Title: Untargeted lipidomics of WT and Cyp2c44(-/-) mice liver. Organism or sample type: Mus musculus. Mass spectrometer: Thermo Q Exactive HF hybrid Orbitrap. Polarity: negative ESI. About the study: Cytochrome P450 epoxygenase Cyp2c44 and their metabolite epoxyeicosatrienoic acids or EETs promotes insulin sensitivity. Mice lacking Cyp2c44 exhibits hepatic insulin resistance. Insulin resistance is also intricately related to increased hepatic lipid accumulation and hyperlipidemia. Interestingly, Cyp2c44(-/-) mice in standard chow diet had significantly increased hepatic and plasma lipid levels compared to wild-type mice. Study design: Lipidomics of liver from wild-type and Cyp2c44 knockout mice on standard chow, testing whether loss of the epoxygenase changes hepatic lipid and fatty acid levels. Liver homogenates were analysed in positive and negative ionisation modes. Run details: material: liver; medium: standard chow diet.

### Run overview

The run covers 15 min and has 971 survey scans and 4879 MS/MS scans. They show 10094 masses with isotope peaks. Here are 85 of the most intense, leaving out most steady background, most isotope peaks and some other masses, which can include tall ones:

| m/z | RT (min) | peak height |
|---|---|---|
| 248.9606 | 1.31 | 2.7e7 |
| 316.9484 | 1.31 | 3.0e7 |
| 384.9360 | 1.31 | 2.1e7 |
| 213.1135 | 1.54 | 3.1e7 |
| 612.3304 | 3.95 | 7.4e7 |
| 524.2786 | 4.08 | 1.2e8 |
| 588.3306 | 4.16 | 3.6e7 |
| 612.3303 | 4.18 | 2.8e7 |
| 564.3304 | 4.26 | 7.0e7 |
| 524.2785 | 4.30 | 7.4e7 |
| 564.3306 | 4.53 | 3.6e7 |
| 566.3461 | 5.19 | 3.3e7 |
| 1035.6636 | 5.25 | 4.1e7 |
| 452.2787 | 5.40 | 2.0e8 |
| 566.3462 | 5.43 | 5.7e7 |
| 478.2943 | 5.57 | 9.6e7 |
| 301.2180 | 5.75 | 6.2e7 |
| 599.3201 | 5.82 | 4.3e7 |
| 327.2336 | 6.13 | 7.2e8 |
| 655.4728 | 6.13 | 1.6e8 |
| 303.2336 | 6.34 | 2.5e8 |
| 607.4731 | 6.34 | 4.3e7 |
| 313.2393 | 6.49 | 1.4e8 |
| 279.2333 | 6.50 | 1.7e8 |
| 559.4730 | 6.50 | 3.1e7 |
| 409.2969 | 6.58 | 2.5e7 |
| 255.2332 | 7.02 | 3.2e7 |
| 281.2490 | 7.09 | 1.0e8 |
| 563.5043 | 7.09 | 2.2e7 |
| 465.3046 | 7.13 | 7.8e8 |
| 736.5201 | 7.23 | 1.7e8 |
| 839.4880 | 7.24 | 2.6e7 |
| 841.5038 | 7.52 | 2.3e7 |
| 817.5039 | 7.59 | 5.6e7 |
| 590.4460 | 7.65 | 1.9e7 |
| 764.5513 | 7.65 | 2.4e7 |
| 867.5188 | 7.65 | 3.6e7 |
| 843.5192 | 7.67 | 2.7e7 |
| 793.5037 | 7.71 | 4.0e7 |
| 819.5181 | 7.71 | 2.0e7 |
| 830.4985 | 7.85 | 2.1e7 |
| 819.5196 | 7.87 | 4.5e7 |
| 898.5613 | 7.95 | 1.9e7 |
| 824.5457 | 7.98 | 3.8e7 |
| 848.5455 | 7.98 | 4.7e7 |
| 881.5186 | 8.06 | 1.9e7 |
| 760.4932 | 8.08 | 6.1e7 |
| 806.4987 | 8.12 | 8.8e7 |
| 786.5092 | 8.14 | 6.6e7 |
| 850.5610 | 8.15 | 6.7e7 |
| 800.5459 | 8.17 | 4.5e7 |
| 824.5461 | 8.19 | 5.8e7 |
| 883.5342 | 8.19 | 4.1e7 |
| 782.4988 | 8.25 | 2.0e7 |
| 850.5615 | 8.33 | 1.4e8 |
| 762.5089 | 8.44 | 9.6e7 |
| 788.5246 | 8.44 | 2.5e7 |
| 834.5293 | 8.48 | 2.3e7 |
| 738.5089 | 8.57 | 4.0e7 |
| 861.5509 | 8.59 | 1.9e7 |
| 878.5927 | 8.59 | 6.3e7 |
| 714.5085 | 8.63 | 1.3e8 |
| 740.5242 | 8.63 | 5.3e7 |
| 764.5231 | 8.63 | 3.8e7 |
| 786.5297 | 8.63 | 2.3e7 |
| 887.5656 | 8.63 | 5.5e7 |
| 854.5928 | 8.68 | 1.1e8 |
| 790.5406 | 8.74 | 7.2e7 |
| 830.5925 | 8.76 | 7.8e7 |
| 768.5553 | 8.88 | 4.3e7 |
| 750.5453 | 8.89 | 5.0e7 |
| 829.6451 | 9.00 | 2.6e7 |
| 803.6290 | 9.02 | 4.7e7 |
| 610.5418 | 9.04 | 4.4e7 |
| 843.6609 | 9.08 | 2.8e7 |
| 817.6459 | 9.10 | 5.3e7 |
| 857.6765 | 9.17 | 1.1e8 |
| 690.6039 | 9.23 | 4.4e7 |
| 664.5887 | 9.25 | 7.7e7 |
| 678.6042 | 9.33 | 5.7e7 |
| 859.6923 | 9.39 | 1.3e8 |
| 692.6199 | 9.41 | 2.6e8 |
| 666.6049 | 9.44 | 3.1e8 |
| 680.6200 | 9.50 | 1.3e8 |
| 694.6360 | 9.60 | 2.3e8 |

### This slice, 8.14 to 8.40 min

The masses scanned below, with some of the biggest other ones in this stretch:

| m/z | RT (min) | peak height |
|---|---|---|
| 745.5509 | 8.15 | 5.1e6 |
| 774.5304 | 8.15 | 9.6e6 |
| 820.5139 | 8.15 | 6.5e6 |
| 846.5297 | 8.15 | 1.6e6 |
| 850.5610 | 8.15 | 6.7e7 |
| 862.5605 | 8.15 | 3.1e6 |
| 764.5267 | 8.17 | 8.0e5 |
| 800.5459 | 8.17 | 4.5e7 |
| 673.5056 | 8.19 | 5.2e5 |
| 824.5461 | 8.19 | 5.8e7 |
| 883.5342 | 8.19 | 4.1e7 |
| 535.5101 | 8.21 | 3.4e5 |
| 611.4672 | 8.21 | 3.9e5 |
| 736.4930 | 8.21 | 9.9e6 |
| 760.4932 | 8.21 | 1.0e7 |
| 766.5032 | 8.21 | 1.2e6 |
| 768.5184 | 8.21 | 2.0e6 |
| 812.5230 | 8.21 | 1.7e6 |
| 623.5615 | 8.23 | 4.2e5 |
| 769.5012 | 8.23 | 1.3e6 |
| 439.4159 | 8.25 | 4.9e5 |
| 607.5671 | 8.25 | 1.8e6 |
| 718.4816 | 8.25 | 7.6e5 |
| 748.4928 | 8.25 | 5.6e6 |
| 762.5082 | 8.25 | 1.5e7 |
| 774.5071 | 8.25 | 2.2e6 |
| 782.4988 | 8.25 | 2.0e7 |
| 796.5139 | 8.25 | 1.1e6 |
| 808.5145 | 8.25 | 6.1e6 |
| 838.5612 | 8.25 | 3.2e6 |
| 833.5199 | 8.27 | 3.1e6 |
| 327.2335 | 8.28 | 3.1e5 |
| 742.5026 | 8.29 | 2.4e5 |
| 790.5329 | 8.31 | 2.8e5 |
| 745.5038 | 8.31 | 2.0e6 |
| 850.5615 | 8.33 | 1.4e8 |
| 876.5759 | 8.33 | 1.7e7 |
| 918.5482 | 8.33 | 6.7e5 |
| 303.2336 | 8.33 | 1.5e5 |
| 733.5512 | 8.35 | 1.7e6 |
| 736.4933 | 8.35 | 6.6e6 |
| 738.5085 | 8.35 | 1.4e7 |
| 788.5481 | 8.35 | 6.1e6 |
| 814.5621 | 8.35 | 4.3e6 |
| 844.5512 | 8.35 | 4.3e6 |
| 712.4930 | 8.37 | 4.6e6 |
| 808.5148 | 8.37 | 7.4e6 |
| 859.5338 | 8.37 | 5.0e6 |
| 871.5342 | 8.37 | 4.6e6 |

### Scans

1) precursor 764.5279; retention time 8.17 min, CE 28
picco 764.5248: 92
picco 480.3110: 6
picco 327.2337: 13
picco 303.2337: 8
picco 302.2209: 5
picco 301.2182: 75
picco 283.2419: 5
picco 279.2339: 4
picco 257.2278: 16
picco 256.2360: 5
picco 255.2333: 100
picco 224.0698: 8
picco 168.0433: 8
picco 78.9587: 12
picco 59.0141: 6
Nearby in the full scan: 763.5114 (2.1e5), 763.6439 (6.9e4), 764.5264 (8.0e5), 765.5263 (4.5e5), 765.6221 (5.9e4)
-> Tentatively CCC=CCC=CCC=CCC=CCC=CCCCC(=O)OCC(COP(=O)(O)OCCN(C)C)OC(=O)CCCCCCCCCCCCCCC or a related isomer (C43H76NO8P, [M-H]-). Class: Glycerophospholipids.
Possible structures for C43H76NO8P [M-H]- (probability): CCC=CCC=CCC=CCC=CCC=CCCCC(=O)OC(COC(=O)CCCCCCCCCCCCCCC)COP(=O)(O)OCCN(C)C, p=18%; CCC=CCC=CCC=CCC=CCC=CCCCC(=O)OCC(COP(=O)(O)OCCN(C)C)OC(=O)CCCCCCCCCCCCCCC, p=18%; CCC=CCC=CCC=CCC=CCCCCC(=O)OCC(COP(=O)(O)OCCN(C)C)OC(=O)CCCCCCCC=CCCCCCCCC, p=3%; other, p=61%
Fragment ions: 59.0141: C2H3O2-; 78.9587: O3P-; 168.0433: C4H11NO4P-; 224.0698: C7H15NO5P-; 255.2333: C16H31O2-; 257.2278: C19H29-; 279.2339: C18H31O2-; 301.2182: C20H29O2-; 303.2337: C20H31O2-; 327.2337: C22H31O2-; 480.3110: C23H47NO7P-; 764.5248: C43H75NO8P- precursor

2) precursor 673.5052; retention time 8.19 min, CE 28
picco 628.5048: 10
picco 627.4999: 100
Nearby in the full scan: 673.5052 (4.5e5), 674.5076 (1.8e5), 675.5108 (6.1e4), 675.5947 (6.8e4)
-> Tentative composition C41H69O7-. A better scan would help confirm this.
Fragment ions: 627.4999: C40H67O5- (loss of CH2O2)

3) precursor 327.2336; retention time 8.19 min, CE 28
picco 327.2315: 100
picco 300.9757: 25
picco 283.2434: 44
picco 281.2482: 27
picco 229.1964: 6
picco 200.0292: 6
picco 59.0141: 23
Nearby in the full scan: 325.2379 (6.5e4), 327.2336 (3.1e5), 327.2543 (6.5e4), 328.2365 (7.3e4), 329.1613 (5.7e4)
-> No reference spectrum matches. Formula: undetermined. Losses from the precursor: CO2 to 283.2434. Low-mass fragments fit 59.0141 C2H3O2-.

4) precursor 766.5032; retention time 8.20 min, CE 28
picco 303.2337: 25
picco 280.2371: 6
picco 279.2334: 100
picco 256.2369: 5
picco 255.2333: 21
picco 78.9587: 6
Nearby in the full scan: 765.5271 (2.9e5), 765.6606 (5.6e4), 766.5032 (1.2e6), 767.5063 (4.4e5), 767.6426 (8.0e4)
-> Tentatively the lipid PS O-36:5 (C42H74NO9P, [M-H]-).
Fragment ions: 78.9587: O3P-; 255.2333: C16H31O2-; 279.2334: C18H31O2-; 303.2337: C20H31O2-

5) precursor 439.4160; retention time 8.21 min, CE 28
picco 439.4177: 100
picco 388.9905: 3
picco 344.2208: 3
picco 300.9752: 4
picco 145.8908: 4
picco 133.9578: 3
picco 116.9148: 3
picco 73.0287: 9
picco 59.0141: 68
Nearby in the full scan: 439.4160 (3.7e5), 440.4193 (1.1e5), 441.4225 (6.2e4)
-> Tentative composition C28H55O3-.
Fragment ions: 59.0141: C2H3O2-; 73.0287: C3H5O2-; 439.4177: C28H55O3- precursor

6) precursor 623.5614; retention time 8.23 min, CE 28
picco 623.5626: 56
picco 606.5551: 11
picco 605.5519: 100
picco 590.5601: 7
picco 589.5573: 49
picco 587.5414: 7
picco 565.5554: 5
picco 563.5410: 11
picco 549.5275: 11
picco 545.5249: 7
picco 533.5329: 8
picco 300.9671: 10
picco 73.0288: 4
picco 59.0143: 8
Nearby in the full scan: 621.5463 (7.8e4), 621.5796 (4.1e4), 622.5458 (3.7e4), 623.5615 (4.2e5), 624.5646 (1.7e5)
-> Tentative composition C39H75O5-. A better scan would help confirm this.
Fragment ions: 59.0143: C2H3O2-; 73.0288: C3H5O2-; 533.5329: C36H69O2- (loss of C3H6O3); 549.5275: C36H69O3- (loss of C3H6O2); 563.5410: C37H71O3- (loss of C2H4O2); 565.5554: C37H73O3- (loss of C2H2O2); 587.5414: C39H71O3- (loss of 2 H2O); 605.5519: C39H73O4- (loss of H2O); 623.5626: C39H75O5- precursor

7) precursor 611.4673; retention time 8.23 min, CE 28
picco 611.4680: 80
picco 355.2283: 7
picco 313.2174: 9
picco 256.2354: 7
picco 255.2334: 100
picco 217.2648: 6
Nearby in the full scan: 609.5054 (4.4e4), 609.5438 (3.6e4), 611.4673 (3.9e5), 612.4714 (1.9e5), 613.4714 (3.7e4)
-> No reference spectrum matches. Ranked ion formulas (unconfirmed): C39H63O5- 0.35.

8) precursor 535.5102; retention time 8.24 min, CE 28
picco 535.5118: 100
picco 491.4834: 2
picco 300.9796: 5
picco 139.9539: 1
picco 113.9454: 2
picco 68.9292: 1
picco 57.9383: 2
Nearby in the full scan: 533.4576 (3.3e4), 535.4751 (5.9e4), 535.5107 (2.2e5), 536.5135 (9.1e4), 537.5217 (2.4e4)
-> Likely inorganic or metal-containing ion.

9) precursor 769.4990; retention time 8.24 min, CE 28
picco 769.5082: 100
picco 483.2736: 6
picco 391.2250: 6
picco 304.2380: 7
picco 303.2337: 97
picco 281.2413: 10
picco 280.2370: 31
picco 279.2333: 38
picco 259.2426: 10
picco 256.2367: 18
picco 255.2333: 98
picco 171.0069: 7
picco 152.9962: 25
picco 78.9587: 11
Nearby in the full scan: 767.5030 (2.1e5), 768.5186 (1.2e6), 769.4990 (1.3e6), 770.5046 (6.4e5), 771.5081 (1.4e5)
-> Ion C42H74O10P-, likely [M-H]- of C42H75O10P; structure open. Class: Glycerophospholipids.
Fragment ions: 78.9587: O3P-; 152.9962: C3H6O5P-; 171.0069: C3H8O6P-; 255.2333: C16H31O2-; 259.2426: C19H31-; 279.2333: C18H31O2-; 303.2337: C20H31O2-; 391.2250: C19H36O6P-; 483.2736: C22H44O9P-; 769.5082: C42H74O10P- precursor

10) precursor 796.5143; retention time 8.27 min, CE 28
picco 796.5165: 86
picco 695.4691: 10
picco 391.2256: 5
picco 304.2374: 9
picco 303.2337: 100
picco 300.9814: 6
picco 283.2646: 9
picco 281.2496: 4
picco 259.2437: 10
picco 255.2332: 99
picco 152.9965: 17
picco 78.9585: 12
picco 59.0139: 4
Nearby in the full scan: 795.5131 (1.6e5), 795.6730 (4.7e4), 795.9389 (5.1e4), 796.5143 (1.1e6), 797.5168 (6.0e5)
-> Likely the lipid PS 37:4 (C43H76NO10P, [M-H]-).
Fragment ions: 59.0139: C2H3O2-; 78.9585: O3P-; 152.9965: C3H6O5P-; 255.2332: C16H31O2-; 259.2437: C19H31-; 281.2496: C18H33O2-; 283.2646: C18H35O2-; 303.2337: C20H31O2-; 391.2256: C19H36O6P-; 796.5165: C43H75NO10P- precursor

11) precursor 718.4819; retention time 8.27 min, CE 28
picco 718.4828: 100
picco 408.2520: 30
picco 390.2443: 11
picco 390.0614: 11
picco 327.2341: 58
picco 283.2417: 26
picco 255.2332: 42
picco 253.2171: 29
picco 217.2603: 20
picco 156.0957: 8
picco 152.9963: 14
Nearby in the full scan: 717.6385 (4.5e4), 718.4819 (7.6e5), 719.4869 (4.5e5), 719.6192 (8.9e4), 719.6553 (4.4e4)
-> Likely the lipid PE O-36:7 (C41H70NO7P, [M-H]-).
Fragment ions: 152.9963: C3H6O5P-; 253.2171: C16H29O2-; 255.2332: C16H31O2-; 327.2341: C22H31O2-; 390.2443: C26H32NO2-; 408.2520: C19H39NO6P-; 718.4828: C41H69NO7P- precursor

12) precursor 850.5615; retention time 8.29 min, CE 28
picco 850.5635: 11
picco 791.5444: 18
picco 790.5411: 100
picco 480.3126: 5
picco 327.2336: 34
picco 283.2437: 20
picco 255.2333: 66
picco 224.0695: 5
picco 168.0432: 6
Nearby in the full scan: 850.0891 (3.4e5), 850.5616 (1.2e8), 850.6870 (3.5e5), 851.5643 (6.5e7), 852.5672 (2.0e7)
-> Fragments are those of a phosphatidylcholine. Mass fits PC 16:0_22:6, C46H80NO8P, as [M+HCOO]-. Double-bond positions are not determined.
Fragment ions: 168.0432: C4H11NO4P-; 224.0695: C7H15NO5P-; 255.2333: C16H31O2-; 283.2437: C21H31-; 327.2336: C22H31O2-; 480.3126: C30H42NO4-; 790.5411: C45H77NO8P- (loss of C2H4O2); 850.5635: C47H81NO10P- precursor

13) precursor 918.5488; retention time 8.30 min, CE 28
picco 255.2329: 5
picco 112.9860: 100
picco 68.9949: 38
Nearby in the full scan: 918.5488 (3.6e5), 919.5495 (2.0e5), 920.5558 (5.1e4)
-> Appears at about the same time as scan 12, and the two masses fit one molecule, C46H80NO8P, as [M+HCOO]- there and [M+HCOO+HCOONa]- here. The ion is then C48H82NNaO12P-.
Fragment ions: 68.9949: CH2NaO2-; 112.9860: C2H2NaO4-; 255.2329: C16H31O2-

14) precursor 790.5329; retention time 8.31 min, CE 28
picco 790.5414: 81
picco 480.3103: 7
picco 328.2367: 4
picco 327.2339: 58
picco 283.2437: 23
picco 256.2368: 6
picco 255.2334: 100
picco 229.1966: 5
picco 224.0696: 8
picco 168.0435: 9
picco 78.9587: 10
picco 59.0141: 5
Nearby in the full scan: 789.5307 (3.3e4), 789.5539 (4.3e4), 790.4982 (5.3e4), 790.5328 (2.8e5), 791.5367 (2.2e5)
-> Likely the lipid PE 40:7 (C45H76NO8P, [M-H]-). What was isolated is the M+2 isotope of that ion.

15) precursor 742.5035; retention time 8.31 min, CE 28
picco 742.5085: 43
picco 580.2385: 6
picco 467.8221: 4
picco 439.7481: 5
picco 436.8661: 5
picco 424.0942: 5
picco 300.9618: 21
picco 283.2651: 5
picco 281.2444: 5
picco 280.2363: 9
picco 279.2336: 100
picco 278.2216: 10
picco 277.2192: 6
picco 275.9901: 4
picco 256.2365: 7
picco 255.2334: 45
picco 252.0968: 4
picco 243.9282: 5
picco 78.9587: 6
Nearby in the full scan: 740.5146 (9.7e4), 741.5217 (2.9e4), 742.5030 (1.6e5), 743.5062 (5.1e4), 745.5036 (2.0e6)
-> Tentative composition C40H73NO9P-. This ion alone may not settle the call.
Fragment ions: 78.9587: O3P-; 255.2334: C16H31O2-; 279.2336: C18H31O2-; 283.2651: C18H35O2-; 742.5085: C40H73NO9P- precursor

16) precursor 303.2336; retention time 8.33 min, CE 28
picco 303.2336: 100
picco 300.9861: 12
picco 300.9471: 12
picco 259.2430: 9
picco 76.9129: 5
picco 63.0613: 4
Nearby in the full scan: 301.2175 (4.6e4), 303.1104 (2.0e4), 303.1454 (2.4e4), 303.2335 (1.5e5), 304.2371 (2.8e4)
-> Tentative composition C20H31O2-. May be an in-source fragment.

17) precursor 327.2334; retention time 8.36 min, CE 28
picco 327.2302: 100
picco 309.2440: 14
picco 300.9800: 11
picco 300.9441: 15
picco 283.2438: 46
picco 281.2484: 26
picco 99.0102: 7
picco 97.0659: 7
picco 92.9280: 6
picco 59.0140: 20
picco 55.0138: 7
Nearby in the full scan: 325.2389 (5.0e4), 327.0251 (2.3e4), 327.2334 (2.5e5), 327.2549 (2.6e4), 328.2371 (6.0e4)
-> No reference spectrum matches. Formula: undetermined. Losses from the precursor: CO2 to 283.2438. Low-mass fragments fit 97.0659 C6H9O-, 59.0140 C2H3O2-.

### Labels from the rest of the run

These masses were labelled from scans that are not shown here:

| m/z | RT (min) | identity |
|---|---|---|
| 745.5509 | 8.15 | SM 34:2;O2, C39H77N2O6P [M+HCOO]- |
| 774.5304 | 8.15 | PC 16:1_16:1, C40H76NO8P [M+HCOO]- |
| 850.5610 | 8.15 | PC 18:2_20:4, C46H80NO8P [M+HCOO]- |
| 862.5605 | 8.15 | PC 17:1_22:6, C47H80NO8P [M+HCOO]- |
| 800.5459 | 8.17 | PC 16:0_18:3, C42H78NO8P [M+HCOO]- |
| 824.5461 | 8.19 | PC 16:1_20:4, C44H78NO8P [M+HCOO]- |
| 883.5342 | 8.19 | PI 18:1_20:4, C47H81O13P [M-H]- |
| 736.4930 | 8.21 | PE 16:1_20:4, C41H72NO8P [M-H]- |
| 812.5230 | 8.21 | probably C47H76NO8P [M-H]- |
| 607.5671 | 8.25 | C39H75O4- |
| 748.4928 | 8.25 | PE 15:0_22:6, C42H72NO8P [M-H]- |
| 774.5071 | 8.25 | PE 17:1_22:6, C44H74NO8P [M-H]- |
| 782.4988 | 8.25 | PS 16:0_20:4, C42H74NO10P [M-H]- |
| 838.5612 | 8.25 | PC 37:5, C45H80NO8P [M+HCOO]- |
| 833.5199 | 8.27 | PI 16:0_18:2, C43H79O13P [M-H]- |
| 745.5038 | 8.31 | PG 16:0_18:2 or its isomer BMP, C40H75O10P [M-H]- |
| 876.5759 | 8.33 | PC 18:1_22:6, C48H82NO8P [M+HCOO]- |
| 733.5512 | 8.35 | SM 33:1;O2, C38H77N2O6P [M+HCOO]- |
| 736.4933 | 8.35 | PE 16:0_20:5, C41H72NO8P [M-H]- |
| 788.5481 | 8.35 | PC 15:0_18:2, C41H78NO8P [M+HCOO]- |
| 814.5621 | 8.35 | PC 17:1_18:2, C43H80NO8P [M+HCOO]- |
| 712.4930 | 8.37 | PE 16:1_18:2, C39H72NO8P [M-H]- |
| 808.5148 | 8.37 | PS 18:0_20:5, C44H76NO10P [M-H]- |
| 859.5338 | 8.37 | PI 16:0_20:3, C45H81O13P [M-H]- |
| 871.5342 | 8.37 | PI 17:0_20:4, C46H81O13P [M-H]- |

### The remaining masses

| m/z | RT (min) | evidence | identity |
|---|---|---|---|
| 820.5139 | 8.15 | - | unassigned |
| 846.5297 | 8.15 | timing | probably [M-H+CH3COONa]- of the molecule that gives 764.5267 (C43H76NO8P) |
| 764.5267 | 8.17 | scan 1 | tentatively CCC=CCC=CCC=CCC=CCC=CCCCC(=O)OCC(COP(=O)(O)OCCN(C)C)OC(=O)CCCCCCCCCCCCCCC or an isomer, C43H76NO8P [M-H]- |
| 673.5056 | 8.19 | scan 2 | tentatively C41H69O7- |
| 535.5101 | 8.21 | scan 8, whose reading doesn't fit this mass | unassigned |
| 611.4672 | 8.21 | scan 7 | unassigned |
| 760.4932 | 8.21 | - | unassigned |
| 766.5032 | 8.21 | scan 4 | tentatively PS O-36:5, C42H74NO9P [M-H]- |
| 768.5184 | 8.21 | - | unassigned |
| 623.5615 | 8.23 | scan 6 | tentatively C39H75O5- |
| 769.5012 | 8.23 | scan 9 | probably C42H75O10P [M-H]- |
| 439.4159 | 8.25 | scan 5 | tentatively C28H55O3- |
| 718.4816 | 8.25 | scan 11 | likely PE O-36:7, C41H70NO7P [M-H]- |
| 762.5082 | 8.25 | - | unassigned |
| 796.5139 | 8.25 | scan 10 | likely PS 37:4, C43H76NO10P [M-H]- |
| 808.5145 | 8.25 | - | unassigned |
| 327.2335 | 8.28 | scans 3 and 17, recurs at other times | unassigned (perhaps background, or a peak's tail) |
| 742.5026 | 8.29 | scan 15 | tentatively C40H73NO9P- |
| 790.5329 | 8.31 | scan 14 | perhaps an isotope peak of C45H75NO8P- |
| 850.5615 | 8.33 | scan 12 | PC 16:0_22:6, C46H80NO8P [M+HCOO]- |
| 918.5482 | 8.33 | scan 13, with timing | probably [M+HCOO+HCOONa]- of the molecule that gives 850.5615 (PC 16:0_22:6) |
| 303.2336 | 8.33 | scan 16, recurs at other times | tentatively C20H31O2- (perhaps background, or a peak's tail) |
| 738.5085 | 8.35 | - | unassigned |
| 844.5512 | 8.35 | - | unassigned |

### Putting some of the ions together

- At 8.17 min, 2 masses probably come from one molecule, tentatively CCC=CCC=CCC=CCC=CCC=CCCCC(=O)OCC(COP(=O)(O)OCCN(C)C)OC(=O)CCCCCCCCCCCCCCC or an isomer (C43H76NO8P): 764.5267 [M-H]- and 846.5297 [M-H+CH3COONa]-.
- At 8.33 min, 2 masses probably come from one molecule, PC 16:0_22:6 (C46H80NO8P): 850.5615 [M+HCOO]- and 918.5482 [M+HCOO+HCOONa]-.